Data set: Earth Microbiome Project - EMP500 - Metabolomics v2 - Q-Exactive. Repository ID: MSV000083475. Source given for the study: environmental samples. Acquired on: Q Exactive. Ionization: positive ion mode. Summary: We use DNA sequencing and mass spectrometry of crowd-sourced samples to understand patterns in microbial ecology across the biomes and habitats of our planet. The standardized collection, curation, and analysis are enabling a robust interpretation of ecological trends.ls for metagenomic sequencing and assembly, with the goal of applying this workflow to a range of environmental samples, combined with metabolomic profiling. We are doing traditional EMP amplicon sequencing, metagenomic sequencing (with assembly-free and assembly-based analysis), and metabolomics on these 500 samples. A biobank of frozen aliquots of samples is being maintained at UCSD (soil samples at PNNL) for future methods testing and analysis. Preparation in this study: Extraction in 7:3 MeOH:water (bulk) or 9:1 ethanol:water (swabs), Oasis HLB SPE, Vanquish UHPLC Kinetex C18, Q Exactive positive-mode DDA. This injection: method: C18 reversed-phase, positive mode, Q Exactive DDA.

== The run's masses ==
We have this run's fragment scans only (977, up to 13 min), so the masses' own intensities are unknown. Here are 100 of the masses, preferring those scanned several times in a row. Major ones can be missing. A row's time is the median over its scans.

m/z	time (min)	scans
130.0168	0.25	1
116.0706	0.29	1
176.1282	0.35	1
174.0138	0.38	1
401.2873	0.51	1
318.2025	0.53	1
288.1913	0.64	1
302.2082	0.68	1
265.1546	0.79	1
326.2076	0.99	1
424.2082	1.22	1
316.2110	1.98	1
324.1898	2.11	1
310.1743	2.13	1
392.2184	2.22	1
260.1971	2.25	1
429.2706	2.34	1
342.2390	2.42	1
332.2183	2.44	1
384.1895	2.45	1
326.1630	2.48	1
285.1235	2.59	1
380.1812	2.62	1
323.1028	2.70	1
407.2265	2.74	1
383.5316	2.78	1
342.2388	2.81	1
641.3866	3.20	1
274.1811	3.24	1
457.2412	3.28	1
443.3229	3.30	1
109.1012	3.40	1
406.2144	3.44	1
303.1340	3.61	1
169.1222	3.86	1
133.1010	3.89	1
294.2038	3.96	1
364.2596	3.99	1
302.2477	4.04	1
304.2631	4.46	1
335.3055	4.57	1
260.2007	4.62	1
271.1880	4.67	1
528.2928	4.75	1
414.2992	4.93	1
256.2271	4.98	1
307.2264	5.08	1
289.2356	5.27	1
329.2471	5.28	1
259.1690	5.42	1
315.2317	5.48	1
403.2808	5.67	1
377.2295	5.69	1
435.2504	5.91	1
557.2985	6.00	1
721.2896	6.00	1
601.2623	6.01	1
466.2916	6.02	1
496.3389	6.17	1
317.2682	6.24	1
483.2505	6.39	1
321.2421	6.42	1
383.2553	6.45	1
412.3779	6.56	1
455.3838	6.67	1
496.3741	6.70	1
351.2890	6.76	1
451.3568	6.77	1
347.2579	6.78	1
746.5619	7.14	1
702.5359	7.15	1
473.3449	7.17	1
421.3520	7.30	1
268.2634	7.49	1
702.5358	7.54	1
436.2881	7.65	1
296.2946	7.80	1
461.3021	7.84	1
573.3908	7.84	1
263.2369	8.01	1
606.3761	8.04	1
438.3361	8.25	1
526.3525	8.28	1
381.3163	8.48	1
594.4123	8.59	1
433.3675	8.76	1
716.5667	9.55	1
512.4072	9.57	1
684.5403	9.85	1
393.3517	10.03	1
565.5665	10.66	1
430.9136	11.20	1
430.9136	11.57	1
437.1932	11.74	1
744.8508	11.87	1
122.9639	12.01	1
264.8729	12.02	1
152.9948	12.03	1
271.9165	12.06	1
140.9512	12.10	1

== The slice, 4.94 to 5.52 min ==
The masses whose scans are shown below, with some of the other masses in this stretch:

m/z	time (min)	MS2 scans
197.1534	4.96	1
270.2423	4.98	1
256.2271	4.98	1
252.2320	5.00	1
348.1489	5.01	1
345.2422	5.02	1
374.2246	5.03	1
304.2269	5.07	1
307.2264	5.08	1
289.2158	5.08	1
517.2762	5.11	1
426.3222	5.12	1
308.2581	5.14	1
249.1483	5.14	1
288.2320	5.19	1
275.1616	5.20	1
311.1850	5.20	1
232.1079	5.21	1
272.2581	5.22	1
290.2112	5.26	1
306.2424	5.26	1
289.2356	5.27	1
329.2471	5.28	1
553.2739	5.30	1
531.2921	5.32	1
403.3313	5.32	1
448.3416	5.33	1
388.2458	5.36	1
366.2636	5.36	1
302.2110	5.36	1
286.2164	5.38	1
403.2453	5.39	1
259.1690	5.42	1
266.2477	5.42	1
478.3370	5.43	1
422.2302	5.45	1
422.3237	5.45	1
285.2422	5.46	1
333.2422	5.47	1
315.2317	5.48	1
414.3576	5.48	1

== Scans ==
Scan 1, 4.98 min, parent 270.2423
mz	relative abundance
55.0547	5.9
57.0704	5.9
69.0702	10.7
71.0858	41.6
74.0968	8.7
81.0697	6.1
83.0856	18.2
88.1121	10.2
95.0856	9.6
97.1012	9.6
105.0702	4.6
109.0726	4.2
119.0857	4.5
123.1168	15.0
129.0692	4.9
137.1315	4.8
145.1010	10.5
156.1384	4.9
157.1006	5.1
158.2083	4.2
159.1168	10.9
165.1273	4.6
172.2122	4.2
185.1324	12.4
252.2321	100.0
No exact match. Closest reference: 3-hydroxynonanoyl amylamine, CCCCCCC(O)CC(=O)NCCCCC ([M+H]+ 244.2271), shifted by +26.0157 (+C2H2). That gives C16H31NO2 ([M+H]+). The scaffold is a hypothesis.
Peak assignments: 55.0547: C4H7+; 57.0704: C4H9+; 69.0702: C5H9+; 71.0858: C5H11+ loss of C11H21NO2; 81.0697: C6H9+ loss of C10H23NO2; 83.0856: C6H11+ loss of C10H21NO2; 88.1121: C5H14N+ loss of C11H18O2; 95.0856: C7H11+ loss of C9H21NO2; 97.1012: C7H13+ loss of C9H19NO2; 119.0857: C9H11+; 123.1168: C9H15+ loss of C7H17NO2; 156.1384: C9H18NO+ loss of C7H14O; 252.2321: C16H30NO+ loss of H2O

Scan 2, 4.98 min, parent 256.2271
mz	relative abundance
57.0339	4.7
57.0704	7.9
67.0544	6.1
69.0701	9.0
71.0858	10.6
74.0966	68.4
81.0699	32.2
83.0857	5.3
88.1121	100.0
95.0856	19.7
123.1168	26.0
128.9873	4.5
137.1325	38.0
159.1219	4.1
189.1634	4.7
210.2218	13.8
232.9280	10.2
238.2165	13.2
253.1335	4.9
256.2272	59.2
Ion formula C15H30NO2+; adduct and structure open. Estimated probability 1.00. Class: Fatty Acyls.
Peak assignments: 57.0339: C3H5O+ loss of C12H25NO; 57.0704: C4H9+ loss of C11H21NO2; 67.0544: C5H7+ loss of C10H23NO2; 69.0701: C5H9+ loss of C10H21NO2; 71.0858: C5H11+ loss of C10H19NO2; 81.0699: C6H9+ loss of C9H21NO2; 83.0857: C6H11+ loss of C9H19NO2; 95.0856: C7H11+ loss of C8H19NO2; 123.1168: C9H15+ loss of C6H15NO2; 137.1325: C10H17+ loss of C5H13NO2; 189.1634: C14H21+; 210.2218: C14H28N+ loss of CH2O2; 238.2165: C15H28NO+ loss of H2O; 256.2272: C15H30NO2+ (precursor)

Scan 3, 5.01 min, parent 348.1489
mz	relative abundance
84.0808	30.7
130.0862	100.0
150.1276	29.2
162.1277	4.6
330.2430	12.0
Formula candidates: C11H26NO11+ 0.22. Fragments with one fitting formula: 150.1276 C10H16N+, 130.0862 C6H12NO2+, 84.0808 C5H10N+. Commonly read as 84.0808 (lysine or pipecolate immonium), though other structures fit.

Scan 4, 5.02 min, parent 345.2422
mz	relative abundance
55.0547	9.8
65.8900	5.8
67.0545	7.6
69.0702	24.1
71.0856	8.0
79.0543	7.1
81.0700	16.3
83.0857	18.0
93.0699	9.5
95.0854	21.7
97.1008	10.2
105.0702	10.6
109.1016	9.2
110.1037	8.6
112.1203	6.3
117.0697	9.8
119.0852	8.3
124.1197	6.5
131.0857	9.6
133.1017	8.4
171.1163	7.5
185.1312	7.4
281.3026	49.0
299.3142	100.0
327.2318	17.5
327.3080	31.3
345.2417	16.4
Ion formula C22H33O3+; adduct and structure open. Some main peaks are unassigned, so the spectrum may be mixed.

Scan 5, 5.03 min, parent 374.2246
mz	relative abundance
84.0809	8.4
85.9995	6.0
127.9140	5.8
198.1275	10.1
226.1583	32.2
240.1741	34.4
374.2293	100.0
Formula candidates: C23H33ClNO+ 0.12. Fragments with one fitting formula: 84.0809 C5H10N+. Commonly read as 84.0809 (lysine or pipecolate immonium), though other structures fit.

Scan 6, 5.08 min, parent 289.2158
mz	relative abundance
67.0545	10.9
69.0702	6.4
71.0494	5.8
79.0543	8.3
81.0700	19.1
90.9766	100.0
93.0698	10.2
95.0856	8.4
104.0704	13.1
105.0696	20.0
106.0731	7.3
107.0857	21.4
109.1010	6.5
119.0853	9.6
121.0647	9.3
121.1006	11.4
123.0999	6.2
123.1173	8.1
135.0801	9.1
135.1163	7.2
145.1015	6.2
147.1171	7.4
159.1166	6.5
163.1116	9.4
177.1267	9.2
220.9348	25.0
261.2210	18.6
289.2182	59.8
Mass differences fit CO to 261.2210. Fragments with one fitting formula: 163.1116 C11H15O+, 159.1166 C12H15+, 147.1171 C11H15+, 145.1015 C11H13+, 135.1163 C10H15+, 135.0801 C9H11O+, 123.1173 C9H15+, 121.1006 C9H13+, 121.0647 C8H9O+, 119.0853 C9H11+, 109.1010 C8H13+, 107.0857 C8H11+, 105.0696 C8H9+, 95.0856 C7H11+, 93.0698 C7H9+, 81.0700 C6H9+, 79.0543 C6H7+, 71.0494 C4H7O+, 69.0702 C5H9+, 67.0545 C5H7+.

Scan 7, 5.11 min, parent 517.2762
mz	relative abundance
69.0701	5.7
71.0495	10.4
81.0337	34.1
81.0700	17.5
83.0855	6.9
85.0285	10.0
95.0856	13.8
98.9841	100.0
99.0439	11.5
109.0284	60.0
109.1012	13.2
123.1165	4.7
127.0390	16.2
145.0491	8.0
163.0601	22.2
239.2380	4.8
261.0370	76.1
Formula candidates: C22H46O11P+ 0.20. Fragments with one fitting formula: 163.0601 C6H11O5+, 127.0390 C6H7O3+, 109.1012 C8H13+, 109.0284 C6H5O2+, 99.0439 C5H7O2+, 95.0856 C7H11+, 85.0285 C4H5O2+, 83.0855 C6H11+, 81.0700 C6H9+, 81.0337 C5H5O+, 71.0495 C4H7O+, 69.0701 C5H9+. Commonly read as 163.0601 (hexose oxonium), though other structures fit.

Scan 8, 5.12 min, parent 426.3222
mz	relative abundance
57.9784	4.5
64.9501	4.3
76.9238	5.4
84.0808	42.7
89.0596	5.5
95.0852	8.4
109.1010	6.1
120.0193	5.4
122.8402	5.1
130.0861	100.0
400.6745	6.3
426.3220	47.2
Tentative composition C24H44NO5+. Estimated probability 0.78. Class: Carboxylic acids and derivatives.
Peak assignments: 84.0808: C5H10N+; 95.0852: C7H11+; 109.1010: C8H13+; 130.0861: C6H12NO2+; 426.3220: C24H44NO5+ (precursor)

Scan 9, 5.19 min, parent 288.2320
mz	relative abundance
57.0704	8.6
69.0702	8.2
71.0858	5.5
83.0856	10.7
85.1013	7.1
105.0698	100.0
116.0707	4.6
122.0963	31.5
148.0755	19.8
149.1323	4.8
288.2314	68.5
Ion formula C19H30NO+; adduct and structure open. Estimated probability 1.00.
Peak assignments: 57.0704: C4H9+; 69.0702: C5H9+; 71.0858: C5H11+; 83.0856: C6H11+; 85.1013: C6H13+; 105.0698: C8H9+ loss of C11H21NO; 122.0963: C8H12N+ loss of C11H18O; 148.0755: C9H10NO+ loss of C10H20; 149.1323: C11H17+ loss of C8H13NO; 288.2314: C19H30NO+ (precursor)

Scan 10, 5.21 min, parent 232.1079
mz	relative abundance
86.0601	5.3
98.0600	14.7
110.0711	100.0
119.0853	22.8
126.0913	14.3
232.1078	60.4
Ion formula C12H14N3O2+; adduct and structure open. Estimated probability 0.97.
Peak assignments: 86.0601: C4H8NO+ loss of C8H6N2O; 98.0600: C5H8NO+ loss of C7H6N2O; 110.0711: C5H8N3+ loss of C7H6O2; 119.0853: C9H11+ loss of C3H3N3O2; 232.1078: C12H14N3O2+ (precursor)

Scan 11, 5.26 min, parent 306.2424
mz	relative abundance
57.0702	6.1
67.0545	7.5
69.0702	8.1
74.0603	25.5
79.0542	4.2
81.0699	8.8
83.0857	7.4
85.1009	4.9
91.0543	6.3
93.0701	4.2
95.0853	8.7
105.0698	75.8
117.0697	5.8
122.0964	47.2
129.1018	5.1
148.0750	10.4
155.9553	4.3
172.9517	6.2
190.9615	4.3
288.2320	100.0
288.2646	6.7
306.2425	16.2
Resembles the [M+H]+ spectrum of 3-hydroxytetradecanoyl phenethylamine (CCCCCCCCCCCC(O)CC(=O)NCCc1ccccc1, m/z 348.2897); the precursor differs by -C3H6. Ion C19H32NO2+, neutral C19H31NO2. Most simply C3H6 fewer (shorter chain), position undetermined. Treat the relationship as a lead only.
Peak assignments: 57.0702: C4H9+; 67.0545: C5H7+; 69.0702: C5H9+; 79.0542: C6H7+; 81.0699: C6H9+; 83.0857: C6H11+; 85.1009: C6H13+; 93.0701: C7H9+; 95.0853: C7H11+; 105.0698: C8H9+; 122.0964: C8H12N+ loss of C11H20O2; 148.0750: C9H10NO+ loss of C10H22O; 288.2320: C19H30NO+ loss of H2O; 306.2425: C19H32NO2+ (precursor)

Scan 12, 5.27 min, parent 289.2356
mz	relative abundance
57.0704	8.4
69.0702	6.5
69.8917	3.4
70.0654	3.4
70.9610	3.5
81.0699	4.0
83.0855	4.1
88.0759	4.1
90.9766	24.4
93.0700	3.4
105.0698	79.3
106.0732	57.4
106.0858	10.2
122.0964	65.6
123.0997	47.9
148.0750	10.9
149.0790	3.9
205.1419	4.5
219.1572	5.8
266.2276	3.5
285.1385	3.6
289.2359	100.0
Fragments with one fitting formula: 122.0964 C8H12N+, 88.0759 C4H10NO+, 83.0855 C6H11+, 81.0699 C6H9+, 69.0702 C5H9+, 57.0704 C4H9+.

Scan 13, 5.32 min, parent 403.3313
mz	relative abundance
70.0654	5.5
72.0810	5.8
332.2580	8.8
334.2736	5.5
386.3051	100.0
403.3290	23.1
Ion formula C25H43N2O2+; adduct and structure open. Estimated probability 0.96.
Peak assignments: 70.0654: C4H8N+; 72.0810: C4H10N+; 332.2580: C21H34NO2+ loss of C4H9N; 334.2736: C21H36NO2+ loss of C4H7N; 386.3051: C25H40NO2+ loss of NH3; 403.3290: C25H43N2O2+ (precursor)

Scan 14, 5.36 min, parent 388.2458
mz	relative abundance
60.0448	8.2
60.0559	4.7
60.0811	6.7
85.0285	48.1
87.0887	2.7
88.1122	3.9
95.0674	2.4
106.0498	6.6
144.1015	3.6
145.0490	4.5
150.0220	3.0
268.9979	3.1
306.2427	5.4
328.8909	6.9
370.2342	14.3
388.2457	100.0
Ion C21H35NNaO4+, likely [M+Na]+ of C21H35NO4; structure open. Another ion of the same compound would help confirm this. Estimated probability 0.77.
Peak assignments: 60.0448: C2H6NO+; 60.0811: C3H10N+; 85.0285: C4H5O2+; 88.1122: C5H14N+; 106.0498: C3H8NO3+; 144.1015: C7H14NO2+; 145.0490: C6H9O4+; 306.2427: C19H32NO2+ loss of C2H3NaO2; 370.2342: C21H33NNaO3+ loss of H2O; 388.2457: C21H35NNaO4+ (precursor)

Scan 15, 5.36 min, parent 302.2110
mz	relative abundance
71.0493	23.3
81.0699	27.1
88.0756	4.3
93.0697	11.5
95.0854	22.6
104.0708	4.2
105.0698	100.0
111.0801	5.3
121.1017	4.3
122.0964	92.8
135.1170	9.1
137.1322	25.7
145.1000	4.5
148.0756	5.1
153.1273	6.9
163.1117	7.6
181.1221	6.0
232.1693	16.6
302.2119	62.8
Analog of FA 9:2;O amide of phenethylamine; mass difference +28.0313, +C2H4. Ion C19H28NO2+, neutral C19H27NO2. Treat the relationship as a lead only.
Peak assignments: 81.0699: C6H9+; 93.0697: C7H9+; 95.0854: C7H11+; 105.0698: C8H9+ loss of C11H19NO2; 111.0801: C7H11O+ loss of C12H17NO; 121.1017: C9H13+ loss of C10H15NO2; 122.0964: C8H12N+ loss of C11H16O2; 135.1170: C10H15+ loss of C9H13NO2; 137.1322: C10H17+ loss of C9H11NO2; 148.0756: C9H10NO+ loss of C10H18O; 153.1273: C10H17O+ loss of C9H11NO; 163.1117: C11H15O+ loss of C8H13NO; 181.1221: C11H17O2+ loss of C8H11N; 302.2119: C19H28NO2+ (precursor)

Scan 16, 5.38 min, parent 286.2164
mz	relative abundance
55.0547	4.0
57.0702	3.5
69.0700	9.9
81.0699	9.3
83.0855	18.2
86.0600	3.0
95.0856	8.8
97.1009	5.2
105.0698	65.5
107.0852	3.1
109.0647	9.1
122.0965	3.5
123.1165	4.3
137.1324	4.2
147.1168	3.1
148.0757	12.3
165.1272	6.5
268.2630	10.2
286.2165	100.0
Ion C19H28NO+, likely [M+H]+ of C19H27NO; structure open. Estimated probability 0.82.
Peak assignments: 55.0547: C4H7+; 57.0702: C4H9+; 69.0700: C5H9+; 81.0699: C6H9+; 83.0855: C6H11+; 86.0600: C4H8NO+; 95.0856: C7H11+ loss of C12H17NO; 97.1009: C7H13+ loss of C12H15NO; 105.0698: C8H9+ loss of C11H19NO; 107.0852: C8H11+ loss of C11H17NO; 109.0647: C7H9O+ loss of C12H19N; 122.0965: C8H12N+ loss of C11H16O; 123.1165: C9H15+ loss of C10H13NO; 137.1324: C10H17+ loss of C9H11NO; 147.1168: C11H15+ loss of C8H13NO; 148.0757: C9H10NO+ loss of C10H18; 165.1272: C11H17O+ loss of C8H11N; 286.2165: C19H28NO+ (precursor)

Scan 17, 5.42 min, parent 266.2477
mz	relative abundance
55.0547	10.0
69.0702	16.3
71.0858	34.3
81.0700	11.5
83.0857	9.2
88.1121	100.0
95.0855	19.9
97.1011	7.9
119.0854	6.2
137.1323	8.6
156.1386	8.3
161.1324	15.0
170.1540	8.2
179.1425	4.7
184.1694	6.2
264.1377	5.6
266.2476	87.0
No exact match. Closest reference: 3-hydroxytetradecanoyl amylamine, CCCCCCCCCCCC(O)CC(=O)NCCCCC ([M+H-H2O]+ 296.2948), shifted by -30.0470 (-C2H6). That gives C17H32NO+. The formula is firmer than the structure.
Peak assignments: 55.0547: C4H7+; 69.0702: C5H9+ loss of C12H23NO; 71.0858: C5H11+ loss of C12H21NO; 81.0700: C6H9+ loss of C11H23NO; 83.0857: C6H11+ loss of C11H21NO; 88.1121: C5H14N+ loss of C12H18O; 95.0855: C7H11+ loss of C10H21NO; 97.1011: C7H13+ loss of C10H19NO; 156.1386: C9H18NO+ loss of C8H14; 170.1540: C10H20NO+ loss of C7H12; 179.1425: C12H19O+ loss of C5H13N; 184.1694: C11H22NO+ loss of C6H10; 266.2476: C17H32NO+ (precursor)

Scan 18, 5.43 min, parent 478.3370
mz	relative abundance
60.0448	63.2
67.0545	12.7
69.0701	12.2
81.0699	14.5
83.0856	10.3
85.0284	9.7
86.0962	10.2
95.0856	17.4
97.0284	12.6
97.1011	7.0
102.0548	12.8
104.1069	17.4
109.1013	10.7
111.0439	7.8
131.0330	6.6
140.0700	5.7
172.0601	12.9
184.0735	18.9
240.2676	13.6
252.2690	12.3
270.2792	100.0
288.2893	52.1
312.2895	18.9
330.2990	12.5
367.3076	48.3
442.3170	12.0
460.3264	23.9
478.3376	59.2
Ion formula C24H48NO8+; adduct and structure open. Estimated probability 0.92.
Peak assignments: 60.0448: C2H6NO+; 67.0545: C5H7+; 69.0701: C5H9+; 81.0699: C6H9+; 83.0856: C6H11+; 85.0284: C4H5O2+; 86.0962: C5H12N+; 95.0856: C7H11+; 97.0284: C5H5O2+; 97.1011: C7H13+; 102.0548: C4H8NO2+; 104.1069: C5H14NO+; 109.1013: C8H13+; 111.0439: C6H7O2+; 131.0330: C5H7O4+; 140.0700: C7H10NO2+; 172.0601: C7H10NO4+; 240.2676: C16H34N+; 252.2690: C17H34N+; 270.2792: C17H36NO+; 288.2893: C17H38NO2+ loss of C7H10O6; 312.2895: C19H38NO2+ loss of C5H10O6; 330.2990: C19H40NO3+ loss of C5H8O5; 442.3170: C24H44NO6+ loss of 2 H2O; 460.3264: C24H46NO7+ loss of H2O; 478.3376: C24H48NO8+ (precursor)

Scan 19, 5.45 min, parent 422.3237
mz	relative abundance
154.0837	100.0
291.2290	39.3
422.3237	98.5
Ion formula C23H45NNaO4+; adduct and structure open. Estimated probability 0.96.
Peak assignments: 154.0837: C6H13NNaO2+; 291.2290: C17H32NaO2+ loss of C6H13NO2; 422.3237: C23H45NNaO4+ (precursor)

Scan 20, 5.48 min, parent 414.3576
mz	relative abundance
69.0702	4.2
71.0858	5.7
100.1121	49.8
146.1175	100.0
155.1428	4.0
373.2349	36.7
Ion formula C24H48NO4+; adduct and structure open. Estimated probability 1.00. Class: Carboxylic acids and derivatives.
Peak assignments: 69.0702: C5H9+; 71.0858: C5H11+; 100.1121: C6H14N+; 146.1175: C7H16NO2+; 155.1428: C10H19O+

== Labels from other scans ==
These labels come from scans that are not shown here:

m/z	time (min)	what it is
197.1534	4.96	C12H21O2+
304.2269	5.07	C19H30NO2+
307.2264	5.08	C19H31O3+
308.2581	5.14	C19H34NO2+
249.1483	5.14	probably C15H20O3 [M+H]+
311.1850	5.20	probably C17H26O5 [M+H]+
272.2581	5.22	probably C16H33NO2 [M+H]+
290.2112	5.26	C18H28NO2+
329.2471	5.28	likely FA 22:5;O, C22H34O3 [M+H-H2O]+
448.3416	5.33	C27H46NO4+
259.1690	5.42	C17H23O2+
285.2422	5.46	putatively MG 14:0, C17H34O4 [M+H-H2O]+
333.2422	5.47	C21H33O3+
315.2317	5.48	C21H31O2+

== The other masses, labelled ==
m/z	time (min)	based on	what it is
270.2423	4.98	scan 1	probably C16H31NO2 [M+H]+
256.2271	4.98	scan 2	C15H30NO2+
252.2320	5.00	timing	probably [M+H-H2O]+ of the molecule that gives 270.2423 (C16H31NO2)
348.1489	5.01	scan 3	no label
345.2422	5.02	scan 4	probably C22H33O3+ (the spectrum may be mixed)
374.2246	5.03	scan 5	no label
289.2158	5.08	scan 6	no label
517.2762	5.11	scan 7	no label
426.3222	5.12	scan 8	tentatively C24H44NO5+
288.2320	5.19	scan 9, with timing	probably [M+H-H2O]+ of the molecule that gives 306.2424 (C19H31NO2)
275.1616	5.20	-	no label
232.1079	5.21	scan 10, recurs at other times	C12H14N3O2+ (perhaps background, or a peak's tail)
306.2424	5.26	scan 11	probably C19H31NO2 [M+H]+
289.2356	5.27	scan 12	no label
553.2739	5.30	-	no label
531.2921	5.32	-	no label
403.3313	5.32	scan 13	C25H43N2O2+
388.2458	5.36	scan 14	probably C21H35NO4 [M+Na]+
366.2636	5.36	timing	probably [M+H]+ of the molecule that gives 388.2458 (C21H35NO4)
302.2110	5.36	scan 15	C19H28NO2+
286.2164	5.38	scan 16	probably C19H27NO [M+H]+
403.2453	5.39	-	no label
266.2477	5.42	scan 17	C17H32NO+
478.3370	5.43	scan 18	C24H48NO8+
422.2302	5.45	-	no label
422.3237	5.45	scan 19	C23H45NNaO4+
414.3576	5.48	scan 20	C24H48NO4+

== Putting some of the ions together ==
- At 4.98 min, 2 masses probably come from one molecule, C16H31NO2: 270.2423 [M+H]+ and 252.2320 [M+H-H2O]+.
- At 5.26 min, 2 masses probably come from one molecule, C19H31NO2: 306.2424 [M+H]+ and 288.2320 [M+H-H2O]+.
- At 5.36 min, 2 masses probably come from one molecule, C21H35NO4: 388.2458 [M+Na]+ and 366.2636 [M+H]+.